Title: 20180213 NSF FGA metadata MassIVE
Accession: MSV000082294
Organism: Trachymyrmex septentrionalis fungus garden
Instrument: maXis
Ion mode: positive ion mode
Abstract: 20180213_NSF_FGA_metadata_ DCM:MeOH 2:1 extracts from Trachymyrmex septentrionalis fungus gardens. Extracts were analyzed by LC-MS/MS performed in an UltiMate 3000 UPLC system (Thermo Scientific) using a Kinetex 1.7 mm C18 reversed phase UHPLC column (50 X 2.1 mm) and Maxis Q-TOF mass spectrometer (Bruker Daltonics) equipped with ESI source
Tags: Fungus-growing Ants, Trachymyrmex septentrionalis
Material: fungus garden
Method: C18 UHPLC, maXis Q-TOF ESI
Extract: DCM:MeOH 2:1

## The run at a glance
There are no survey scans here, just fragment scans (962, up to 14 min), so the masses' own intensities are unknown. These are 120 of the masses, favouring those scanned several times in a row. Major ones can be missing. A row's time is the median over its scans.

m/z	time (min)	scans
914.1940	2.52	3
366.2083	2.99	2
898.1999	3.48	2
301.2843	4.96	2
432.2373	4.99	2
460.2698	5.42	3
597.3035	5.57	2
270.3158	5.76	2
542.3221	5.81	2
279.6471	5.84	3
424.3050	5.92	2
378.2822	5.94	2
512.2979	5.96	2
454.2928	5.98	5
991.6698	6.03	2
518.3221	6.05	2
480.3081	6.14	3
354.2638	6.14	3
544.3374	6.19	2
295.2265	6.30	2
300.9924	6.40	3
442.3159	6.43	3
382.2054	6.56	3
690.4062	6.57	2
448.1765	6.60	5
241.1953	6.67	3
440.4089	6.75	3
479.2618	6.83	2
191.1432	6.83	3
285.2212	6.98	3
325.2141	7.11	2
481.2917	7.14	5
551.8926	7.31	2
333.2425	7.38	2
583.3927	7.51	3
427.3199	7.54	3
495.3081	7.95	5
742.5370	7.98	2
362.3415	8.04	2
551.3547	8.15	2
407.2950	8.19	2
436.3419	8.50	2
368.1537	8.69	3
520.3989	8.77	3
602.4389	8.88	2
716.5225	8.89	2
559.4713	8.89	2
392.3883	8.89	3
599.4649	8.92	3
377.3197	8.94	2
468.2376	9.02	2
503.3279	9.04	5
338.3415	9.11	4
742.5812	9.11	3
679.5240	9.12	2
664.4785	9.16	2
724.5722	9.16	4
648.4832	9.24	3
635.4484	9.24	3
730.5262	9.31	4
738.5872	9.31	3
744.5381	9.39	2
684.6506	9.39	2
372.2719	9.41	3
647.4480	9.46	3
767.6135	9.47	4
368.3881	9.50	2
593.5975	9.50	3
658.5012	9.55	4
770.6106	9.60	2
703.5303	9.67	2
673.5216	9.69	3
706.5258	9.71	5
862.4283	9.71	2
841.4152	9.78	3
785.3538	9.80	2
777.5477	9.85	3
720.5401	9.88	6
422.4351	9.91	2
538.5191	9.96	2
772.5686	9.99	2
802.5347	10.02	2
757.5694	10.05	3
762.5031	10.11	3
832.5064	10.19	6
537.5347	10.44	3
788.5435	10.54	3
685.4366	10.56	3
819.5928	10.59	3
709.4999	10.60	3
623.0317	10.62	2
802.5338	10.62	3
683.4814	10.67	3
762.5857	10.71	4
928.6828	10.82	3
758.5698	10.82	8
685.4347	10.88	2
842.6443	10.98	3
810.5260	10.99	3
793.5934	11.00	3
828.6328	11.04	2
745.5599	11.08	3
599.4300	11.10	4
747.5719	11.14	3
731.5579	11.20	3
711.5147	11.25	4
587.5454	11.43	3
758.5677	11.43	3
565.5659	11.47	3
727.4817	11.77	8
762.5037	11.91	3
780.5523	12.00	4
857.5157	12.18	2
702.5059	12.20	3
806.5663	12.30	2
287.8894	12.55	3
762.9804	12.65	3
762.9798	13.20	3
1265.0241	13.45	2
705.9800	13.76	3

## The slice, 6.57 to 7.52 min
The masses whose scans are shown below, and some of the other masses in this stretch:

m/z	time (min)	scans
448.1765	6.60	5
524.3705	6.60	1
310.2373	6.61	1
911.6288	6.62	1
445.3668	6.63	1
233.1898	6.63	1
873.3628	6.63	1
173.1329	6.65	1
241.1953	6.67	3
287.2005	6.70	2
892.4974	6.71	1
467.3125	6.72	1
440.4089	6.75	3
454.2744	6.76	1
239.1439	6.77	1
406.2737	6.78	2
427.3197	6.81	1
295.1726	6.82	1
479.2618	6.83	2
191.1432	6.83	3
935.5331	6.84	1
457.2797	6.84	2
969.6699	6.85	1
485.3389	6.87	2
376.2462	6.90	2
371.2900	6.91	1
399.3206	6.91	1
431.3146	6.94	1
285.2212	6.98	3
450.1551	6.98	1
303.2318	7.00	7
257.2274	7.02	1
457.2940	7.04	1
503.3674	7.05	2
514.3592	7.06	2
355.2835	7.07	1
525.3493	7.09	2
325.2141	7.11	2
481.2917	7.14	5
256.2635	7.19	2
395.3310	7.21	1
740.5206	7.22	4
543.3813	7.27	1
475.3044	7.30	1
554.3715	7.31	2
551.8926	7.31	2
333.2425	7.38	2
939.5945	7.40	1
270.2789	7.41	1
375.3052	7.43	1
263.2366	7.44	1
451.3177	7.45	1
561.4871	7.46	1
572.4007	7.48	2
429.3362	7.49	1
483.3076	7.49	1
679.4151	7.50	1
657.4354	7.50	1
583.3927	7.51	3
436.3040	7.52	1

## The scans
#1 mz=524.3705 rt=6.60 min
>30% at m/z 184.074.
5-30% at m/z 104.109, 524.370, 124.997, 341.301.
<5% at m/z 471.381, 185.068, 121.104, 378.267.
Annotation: Composition C26H55NO7P+; not identified further. Estimated probability 0.98. Class: Glycerophospholipids. This scan alone may not settle the call.

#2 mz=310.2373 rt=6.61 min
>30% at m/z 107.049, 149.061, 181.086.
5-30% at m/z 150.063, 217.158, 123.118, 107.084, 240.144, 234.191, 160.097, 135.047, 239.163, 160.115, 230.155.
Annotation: Best ion formula, uncertain: C18H32NO3+. Estimated probability 0.89.
Peak formulas, by exact mass:
m/z 107.049 C7H7O+
m/z 107.084 C8H11+
m/z 160.097 C7H14NO3+
m/z 181.086 C10H13O3+
m/z 217.158 C15H21O+
m/z 230.155 C15H20NO+
m/z 239.163 C14H23O3+ (loss of C4H9N)

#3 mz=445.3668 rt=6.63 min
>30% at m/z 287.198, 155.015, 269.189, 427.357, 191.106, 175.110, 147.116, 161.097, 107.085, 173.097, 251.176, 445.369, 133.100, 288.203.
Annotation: C29H49O3+; most likely C29H48O3 as [M+H]+. No structure assigned. Estimated probability 0.79. Class: Steroids and steroid derivatives.
Peak formulas, by exact mass:
m/z 107.085 C8H11+
m/z 133.100 C10H13+
m/z 147.116 C11H15+
m/z 173.097 C12H13O+
m/z 175.110 C12H15O+
m/z 191.106 C12H15O2+
m/z 287.198 C19H27O2+
m/z 427.357 C29H47O2+ (loss of H2O)
m/z 445.369 C29H49O3+ (precursor)

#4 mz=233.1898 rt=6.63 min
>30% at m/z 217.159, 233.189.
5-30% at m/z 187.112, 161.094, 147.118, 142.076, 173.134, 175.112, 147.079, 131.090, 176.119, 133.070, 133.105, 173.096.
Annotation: C16H25O+; most likely C16H24O as [M+H]+. No structure assigned. This scan alone may not settle the call. Estimated probability 0.80.
Peak formulas, by exact mass:
m/z 147.079 C10H11O+ (loss of C6H14)
m/z 175.112 C12H15O+ (loss of C4H10)
m/z 217.159 C15H21O+ (loss of CH4)
m/z 233.189 C16H25O+ (precursor)

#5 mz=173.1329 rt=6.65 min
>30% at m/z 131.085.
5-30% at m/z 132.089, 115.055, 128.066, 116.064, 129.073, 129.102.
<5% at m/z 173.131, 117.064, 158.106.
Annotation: Losses from the precursor: C3H6 to 131.085. Ranked ion formulas (unconfirmed): C13H17+ 0.73. Under C13H17+: fragment formulas: 131.085 C10H11+, 115.055 C9H7+. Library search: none.

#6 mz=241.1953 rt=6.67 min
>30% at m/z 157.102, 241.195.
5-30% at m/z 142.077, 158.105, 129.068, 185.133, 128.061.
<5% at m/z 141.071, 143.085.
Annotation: Composition C18H25+; not identified further. Estimated probability 1.00.
Peak formulas, by exact mass:
m/z 141.071 C11H9+
m/z 143.085 C11H11+ (loss of C7H14)
m/z 157.102 C12H13+ (loss of C6H12)
m/z 185.133 C14H17+ (loss of C4H8)
m/z 241.195 C18H25+ (precursor)

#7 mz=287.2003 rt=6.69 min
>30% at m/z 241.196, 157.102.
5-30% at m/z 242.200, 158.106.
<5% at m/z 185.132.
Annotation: Best ion formula, uncertain: C19H27O2+. This ion alone may not settle the call. Estimated probability 0.87.
Peak formulas, by exact mass:
m/z 185.132 C14H17+
m/z 241.196 C18H25+ (loss of CH2O2)

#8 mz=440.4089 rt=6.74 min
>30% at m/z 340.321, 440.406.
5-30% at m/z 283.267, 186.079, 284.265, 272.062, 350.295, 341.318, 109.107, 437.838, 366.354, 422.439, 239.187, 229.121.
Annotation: Best ion formula, uncertain: C27H54NO3+. This scan alone may not settle the call.

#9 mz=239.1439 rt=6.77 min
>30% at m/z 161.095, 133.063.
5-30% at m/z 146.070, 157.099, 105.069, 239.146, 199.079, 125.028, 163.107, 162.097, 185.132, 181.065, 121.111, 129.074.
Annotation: Best ion formula, uncertain: C17H19O+. This scan alone may not settle the call. Estimated probability 0.82.
Peak formulas, by exact mass:
m/z 105.069 C8H9+
m/z 161.095 C11H13O+ (loss of C6H6)
m/z 181.065 C13H9O+ (loss of C4H10)
m/z 185.132 C14H17+ (loss of C3H2O)

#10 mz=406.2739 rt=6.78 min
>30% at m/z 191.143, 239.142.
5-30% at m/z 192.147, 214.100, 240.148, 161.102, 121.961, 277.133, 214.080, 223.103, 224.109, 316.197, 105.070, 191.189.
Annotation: Best ion formula, uncertain: C27H36NO2+. This scan alone may not settle the call.

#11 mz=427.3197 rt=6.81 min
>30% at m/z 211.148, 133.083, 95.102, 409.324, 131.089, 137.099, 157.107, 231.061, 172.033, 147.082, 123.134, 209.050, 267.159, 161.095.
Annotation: Best ion formula, uncertain: C28H43O3+. Some main peaks are unassigned, so the spectrum may be mixed.

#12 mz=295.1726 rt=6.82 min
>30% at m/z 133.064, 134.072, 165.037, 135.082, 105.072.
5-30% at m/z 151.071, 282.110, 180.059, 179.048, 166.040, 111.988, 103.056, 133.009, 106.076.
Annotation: Ranked ion formulas (unconfirmed): C17H27O2S+ 0.19. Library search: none.

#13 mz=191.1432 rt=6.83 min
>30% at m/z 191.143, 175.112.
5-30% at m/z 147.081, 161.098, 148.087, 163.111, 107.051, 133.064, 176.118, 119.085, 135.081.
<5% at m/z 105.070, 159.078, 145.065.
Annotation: Best ion formula, uncertain: C13H19O+. Estimated probability 0.83.
Peak formulas, by exact mass:
m/z 105.070 C8H9+ (loss of C5H10O)
m/z 119.085 C9H11+ (loss of C4H8O)
m/z 133.064 C9H9O+ (loss of C4H10)
m/z 135.081 C9H11O+ (loss of C4H8)
m/z 147.081 C10H11O+ (loss of C3H8)
m/z 163.111 C11H15O+ (loss of C2H4)
m/z 175.112 C12H15O+ (loss of CH4)
m/z 191.143 C13H19O+ (precursor)

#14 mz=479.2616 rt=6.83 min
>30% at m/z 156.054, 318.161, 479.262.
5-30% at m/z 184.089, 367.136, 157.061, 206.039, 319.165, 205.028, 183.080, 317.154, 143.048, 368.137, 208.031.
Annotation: Best ion formula, uncertain: C25H44NaO3S2+. Estimated probability 0.65.
Peak formulas, by exact mass:
m/z 143.048 C10H7O+
m/z 157.061 C9H10NaO+
m/z 317.154 C17H26NaO2S+
m/z 367.136 C17H28NaO3S2+
m/z 479.262 C25H44NaO3S2+ (precursor)

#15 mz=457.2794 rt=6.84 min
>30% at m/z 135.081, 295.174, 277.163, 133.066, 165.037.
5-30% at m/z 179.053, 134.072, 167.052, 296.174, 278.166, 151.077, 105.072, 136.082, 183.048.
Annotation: C25H45O3S2+; most likely C25H44O3S2 as [M+H]+. No structure assigned. Estimated probability 0.81.
Peak formulas, by exact mass:
m/z 105.072 C5H13S+
m/z 135.081 C9H11O+
m/z 165.037 C9H9OS+
m/z 167.052 C9H11OS+
m/z 179.053 C10H11OS+
m/z 183.048 C9H11O2S+

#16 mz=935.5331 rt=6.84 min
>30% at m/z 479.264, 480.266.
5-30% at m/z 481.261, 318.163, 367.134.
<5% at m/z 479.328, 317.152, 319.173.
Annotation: Comes out with scan 15, and the two masses fit one molecule, C25H44O3S2, as [M+H]+ there and [2M+Na]+ here. Going by this scan only: Best ion formula, uncertain: C48H80NaO16+. Estimated probability 0.57.

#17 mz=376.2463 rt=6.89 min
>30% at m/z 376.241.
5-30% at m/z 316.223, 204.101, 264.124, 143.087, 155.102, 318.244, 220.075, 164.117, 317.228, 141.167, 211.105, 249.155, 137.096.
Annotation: Losses from the precursor: C2H4O2 to 316.223. No formula scored well. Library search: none.

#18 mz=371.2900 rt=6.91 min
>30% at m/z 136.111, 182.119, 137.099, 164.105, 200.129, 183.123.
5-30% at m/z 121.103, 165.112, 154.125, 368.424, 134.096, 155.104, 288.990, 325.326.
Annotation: Composition C20H39N2O4+; not identified further.

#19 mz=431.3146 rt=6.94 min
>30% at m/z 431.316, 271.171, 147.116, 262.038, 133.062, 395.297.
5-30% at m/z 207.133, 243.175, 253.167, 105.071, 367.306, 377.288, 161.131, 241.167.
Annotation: Best ion formula, uncertain: C27H43O4+. Some main peaks are unassigned, so the spectrum may be mixed.

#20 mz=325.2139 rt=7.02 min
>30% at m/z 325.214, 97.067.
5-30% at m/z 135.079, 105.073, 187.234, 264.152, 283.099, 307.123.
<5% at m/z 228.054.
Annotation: Composition C20H30NaO2+; not identified further. This ion alone may not settle the call.

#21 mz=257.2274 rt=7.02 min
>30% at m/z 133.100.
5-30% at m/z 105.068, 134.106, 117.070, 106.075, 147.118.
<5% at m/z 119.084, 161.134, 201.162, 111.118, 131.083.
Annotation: Best ion formula, uncertain: C19H29+. Possibly formed in the source. Estimated probability 0.85.
Peak formulas, by exact mass:
m/z 105.068 C8H9+
m/z 117.070 C9H9+
m/z 133.100 C10H13+
m/z 201.162 C15H21+ (loss of C4H8)

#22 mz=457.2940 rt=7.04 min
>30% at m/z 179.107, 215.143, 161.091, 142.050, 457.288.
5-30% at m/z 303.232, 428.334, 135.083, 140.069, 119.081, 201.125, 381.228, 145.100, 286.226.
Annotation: Best ion formula, uncertain: C28H41O5+. Estimated probability 0.83.
Peak formulas, by exact mass:
m/z 145.100 C11H13+
m/z 179.107 C11H15O2+
m/z 201.125 C14H17O+
m/z 215.143 C15H19O+
m/z 303.232 C20H31O2+

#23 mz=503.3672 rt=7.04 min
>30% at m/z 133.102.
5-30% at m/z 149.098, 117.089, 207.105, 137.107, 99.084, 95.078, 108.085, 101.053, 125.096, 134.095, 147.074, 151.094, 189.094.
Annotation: Low-mass fragments fit 137.107 C8H13N2+, 133.102 C10H13+. No formula scored well. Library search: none.

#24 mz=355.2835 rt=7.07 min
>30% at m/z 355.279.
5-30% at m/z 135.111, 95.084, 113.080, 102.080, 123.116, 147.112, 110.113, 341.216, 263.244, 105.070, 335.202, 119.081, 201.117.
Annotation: Low-mass fragments fit 123.116 C9H15+, 105.070 C8H9+. No formula scored well. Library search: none.

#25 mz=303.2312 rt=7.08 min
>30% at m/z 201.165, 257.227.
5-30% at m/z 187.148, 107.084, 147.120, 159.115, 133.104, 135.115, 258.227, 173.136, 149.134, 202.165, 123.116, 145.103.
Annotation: Composition C20H31O2+; not identified further. Estimated probability 1.00. Class: Prenol lipids.
Peak formulas, by exact mass:
m/z 107.084 C8H11+
m/z 123.116 C9H15+
m/z 159.115 C12H15+
m/z 187.148 C14H19+
m/z 201.165 C15H21+
m/z 257.227 C19H29+ (loss of CH2O2)

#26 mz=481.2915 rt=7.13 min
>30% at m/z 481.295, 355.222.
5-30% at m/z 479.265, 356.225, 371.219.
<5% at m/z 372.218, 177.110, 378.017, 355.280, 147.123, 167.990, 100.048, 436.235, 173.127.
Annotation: Best ion formula, uncertain: C28H42NaO5+. This scan alone may not settle the call. Estimated probability 0.72.
Ranked candidates for C28H42O5 [M+Na]+:
Chaxine B, CC(C)C(C)C=CC(C)C1CCC2C(=CC(=O)OC3(C)CCC(O)CC3=O)C(=O)CCC21C (26%)
something else (74%)
Peak formulas, by exact mass:
m/z 355.222 C21H32NaO3+
m/z 481.295 C28H42NaO5+ (precursor)

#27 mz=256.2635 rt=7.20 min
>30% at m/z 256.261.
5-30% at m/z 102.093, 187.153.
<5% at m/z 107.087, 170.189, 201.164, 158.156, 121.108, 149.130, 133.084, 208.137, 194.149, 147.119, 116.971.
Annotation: Best ion formula, uncertain: C16H34NO+.

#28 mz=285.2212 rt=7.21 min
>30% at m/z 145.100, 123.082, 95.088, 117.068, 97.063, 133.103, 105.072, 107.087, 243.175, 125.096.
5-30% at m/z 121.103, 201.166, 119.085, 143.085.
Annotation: Best ion formula, uncertain: C20H29O+. Estimated probability 0.87.
Ranked candidates:
Cingestol, C#CC1(O)CCC2C3CC=C4CCCCC4C3CCC21C as [M+H]+ (7%)
Mibolerone, CC1CC2=CC(=O)CCC2C2CCC3(C)C(CCC3(C)O)C12 as [M+H-H2O]+ (5%)
something else (88%)
Peak formulas, by exact mass:
m/z 97.063 C6H9O+
m/z 117.068 C9H9+
m/z 119.085 C9H11+
m/z 125.096 C8H13O+
m/z 143.085 C11H11+
m/z 145.100 C11H13+
m/z 243.175 C17H23O+ (loss of C3H6)

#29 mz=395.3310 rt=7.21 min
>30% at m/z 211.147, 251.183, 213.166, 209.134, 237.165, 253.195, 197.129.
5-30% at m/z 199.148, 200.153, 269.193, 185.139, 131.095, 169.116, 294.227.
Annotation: Best ion formula, uncertain: C28H43O+. Some main peaks are unassigned, so the spectrum may be mixed.

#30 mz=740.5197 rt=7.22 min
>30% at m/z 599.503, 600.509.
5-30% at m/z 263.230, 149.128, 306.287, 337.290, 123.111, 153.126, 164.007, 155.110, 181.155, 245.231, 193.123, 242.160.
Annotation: Lipid: PE 36:4 (C41H74NO8P, [M+H]+).
Peak formulas, by exact mass:
m/z 153.126 C10H17O+
m/z 193.123 C12H17O2+
m/z 337.290 C25H37+
m/z 599.503 C39H67O4+
m/z 600.509 C35H71NO4P+

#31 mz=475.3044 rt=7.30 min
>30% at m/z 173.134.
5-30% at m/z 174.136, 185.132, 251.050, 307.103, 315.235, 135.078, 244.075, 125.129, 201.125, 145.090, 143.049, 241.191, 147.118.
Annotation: Best ion formula, uncertain: C28H43O6+. This ion alone may not settle the call.

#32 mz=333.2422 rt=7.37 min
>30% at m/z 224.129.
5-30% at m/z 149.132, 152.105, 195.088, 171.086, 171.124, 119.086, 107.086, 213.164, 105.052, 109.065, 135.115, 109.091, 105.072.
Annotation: Best ion formula, uncertain: C21H33O3+. Some main peaks are unassigned, so the spectrum may be mixed.

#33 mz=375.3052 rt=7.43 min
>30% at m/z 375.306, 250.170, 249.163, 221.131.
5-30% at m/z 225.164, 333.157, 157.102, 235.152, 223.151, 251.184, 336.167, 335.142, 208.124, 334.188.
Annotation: Low-mass fragments fit 157.102 C12H13+. Ranked ion formulas (unconfirmed): C28H39+ 0.40. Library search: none.

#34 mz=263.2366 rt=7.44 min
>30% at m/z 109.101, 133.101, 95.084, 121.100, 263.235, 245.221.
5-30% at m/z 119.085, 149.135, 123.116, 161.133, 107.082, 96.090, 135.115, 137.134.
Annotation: Composition C18H31O+; not identified further. Estimated probability 1.00. Class: Fatty Acyls.
Peak formulas, by exact mass:
m/z 95.084 C7H11+
m/z 109.101 C8H13+
m/z 119.085 C9H11+
m/z 121.100 C9H13+
m/z 123.116 C9H15+
m/z 133.101 C10H13+
m/z 135.115 C10H15+
m/z 161.133 C12H17+
m/z 263.235 C18H31O+ (precursor)

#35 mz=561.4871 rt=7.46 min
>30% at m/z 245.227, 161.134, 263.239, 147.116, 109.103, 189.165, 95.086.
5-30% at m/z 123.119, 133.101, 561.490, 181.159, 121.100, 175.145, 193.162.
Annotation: Composition C36H65O4+; not identified further.

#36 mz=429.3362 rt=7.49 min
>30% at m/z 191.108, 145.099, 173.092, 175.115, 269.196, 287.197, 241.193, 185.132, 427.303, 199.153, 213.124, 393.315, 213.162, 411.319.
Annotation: Composition C28H45O3+; not identified further. Some main peaks are unassigned, so the spectrum may be mixed.

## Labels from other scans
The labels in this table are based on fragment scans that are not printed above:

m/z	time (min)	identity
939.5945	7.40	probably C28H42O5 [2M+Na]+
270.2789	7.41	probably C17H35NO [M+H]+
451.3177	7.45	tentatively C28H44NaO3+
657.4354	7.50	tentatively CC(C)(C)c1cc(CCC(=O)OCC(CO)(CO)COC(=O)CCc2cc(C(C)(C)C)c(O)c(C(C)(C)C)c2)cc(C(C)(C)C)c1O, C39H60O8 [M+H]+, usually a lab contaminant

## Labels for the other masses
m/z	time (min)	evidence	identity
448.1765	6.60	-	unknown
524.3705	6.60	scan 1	probably C26H55NO7P+
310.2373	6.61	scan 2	tentatively C18H32NO3+
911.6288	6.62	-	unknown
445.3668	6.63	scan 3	probably C29H48O3 [M+H]+
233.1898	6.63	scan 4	probably C16H24O [M+H]+
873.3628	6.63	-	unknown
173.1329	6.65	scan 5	unknown
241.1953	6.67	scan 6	C18H25+
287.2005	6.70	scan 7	tentatively C19H27O2+
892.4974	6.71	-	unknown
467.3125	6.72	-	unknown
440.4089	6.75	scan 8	tentatively C27H54NO3+
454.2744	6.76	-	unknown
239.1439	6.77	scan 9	tentatively C17H19O+
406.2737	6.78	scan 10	tentatively C27H36NO2+
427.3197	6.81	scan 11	tentatively C28H43O3+ (the spectrum may be mixed)
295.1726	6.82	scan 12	unknown
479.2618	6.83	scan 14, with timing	probably [M+Na]+ of the molecule that gives 457.2797 (C25H44O3S2)
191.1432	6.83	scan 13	tentatively C13H19O+
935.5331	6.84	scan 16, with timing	tentatively C48H80NaO16+, though it may just be [2M+Na]+ of the molecule that gives 457.2797 (C25H44O3S2)
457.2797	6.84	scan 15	probably C25H44O3S2 [M+H]+
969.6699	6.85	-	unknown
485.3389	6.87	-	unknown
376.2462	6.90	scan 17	unknown
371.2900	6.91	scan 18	probably C20H39N2O4+
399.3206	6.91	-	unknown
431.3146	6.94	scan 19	tentatively C27H43O4+ (the spectrum may be mixed)
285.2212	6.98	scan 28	tentatively C20H29O+
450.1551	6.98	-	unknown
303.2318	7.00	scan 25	C20H31O2+
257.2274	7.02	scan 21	tentatively C19H29+
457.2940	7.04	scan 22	tentatively C28H41O5+
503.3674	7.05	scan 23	unknown
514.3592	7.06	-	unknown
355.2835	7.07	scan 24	unknown
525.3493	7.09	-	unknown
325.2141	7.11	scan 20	probably C20H30NaO2+
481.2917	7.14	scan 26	tentatively C28H42NaO5+
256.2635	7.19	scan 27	tentatively C16H34NO+
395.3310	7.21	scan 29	tentatively C28H43O+ (the spectrum may be mixed)
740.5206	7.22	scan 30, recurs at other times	PE 36:4, C41H74NO8P [M+H]+ (perhaps background, or a peak's tail)
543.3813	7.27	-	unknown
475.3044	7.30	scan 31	tentatively C28H43O6+
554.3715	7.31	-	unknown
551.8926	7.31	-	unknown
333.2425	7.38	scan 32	tentatively C21H33O3+ (the spectrum may be mixed)
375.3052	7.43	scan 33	unknown
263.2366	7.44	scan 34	C18H31O+
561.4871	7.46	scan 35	probably C36H65O4+
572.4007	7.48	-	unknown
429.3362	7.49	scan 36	probably C28H45O3+ (the spectrum may be mixed)
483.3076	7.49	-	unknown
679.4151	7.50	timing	probably [M+Na]+ of the molecule that gives 657.4354 (C39H60O8), usually a lab contaminant
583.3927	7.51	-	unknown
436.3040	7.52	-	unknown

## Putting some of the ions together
- At 6.84 min, 2 masses probably come from one molecule, C25H44O3S2: 457.2797 [M+H]+ and 479.2618 [M+Na]+.
- At 7.50 min, 2 masses probably come from one molecule, tentatively CC(C)(C)c1cc(CCC(=O)OCC(CO)(CO)COC(=O)CCc2cc(C(C)(C)C)c(O)c(C(C)(C)C)c2)cc(C(C)(C)C)c1O (C39H60O8), usually a lab contaminant: 657.4354 [M+H]+ and 679.4151 [M+Na]+.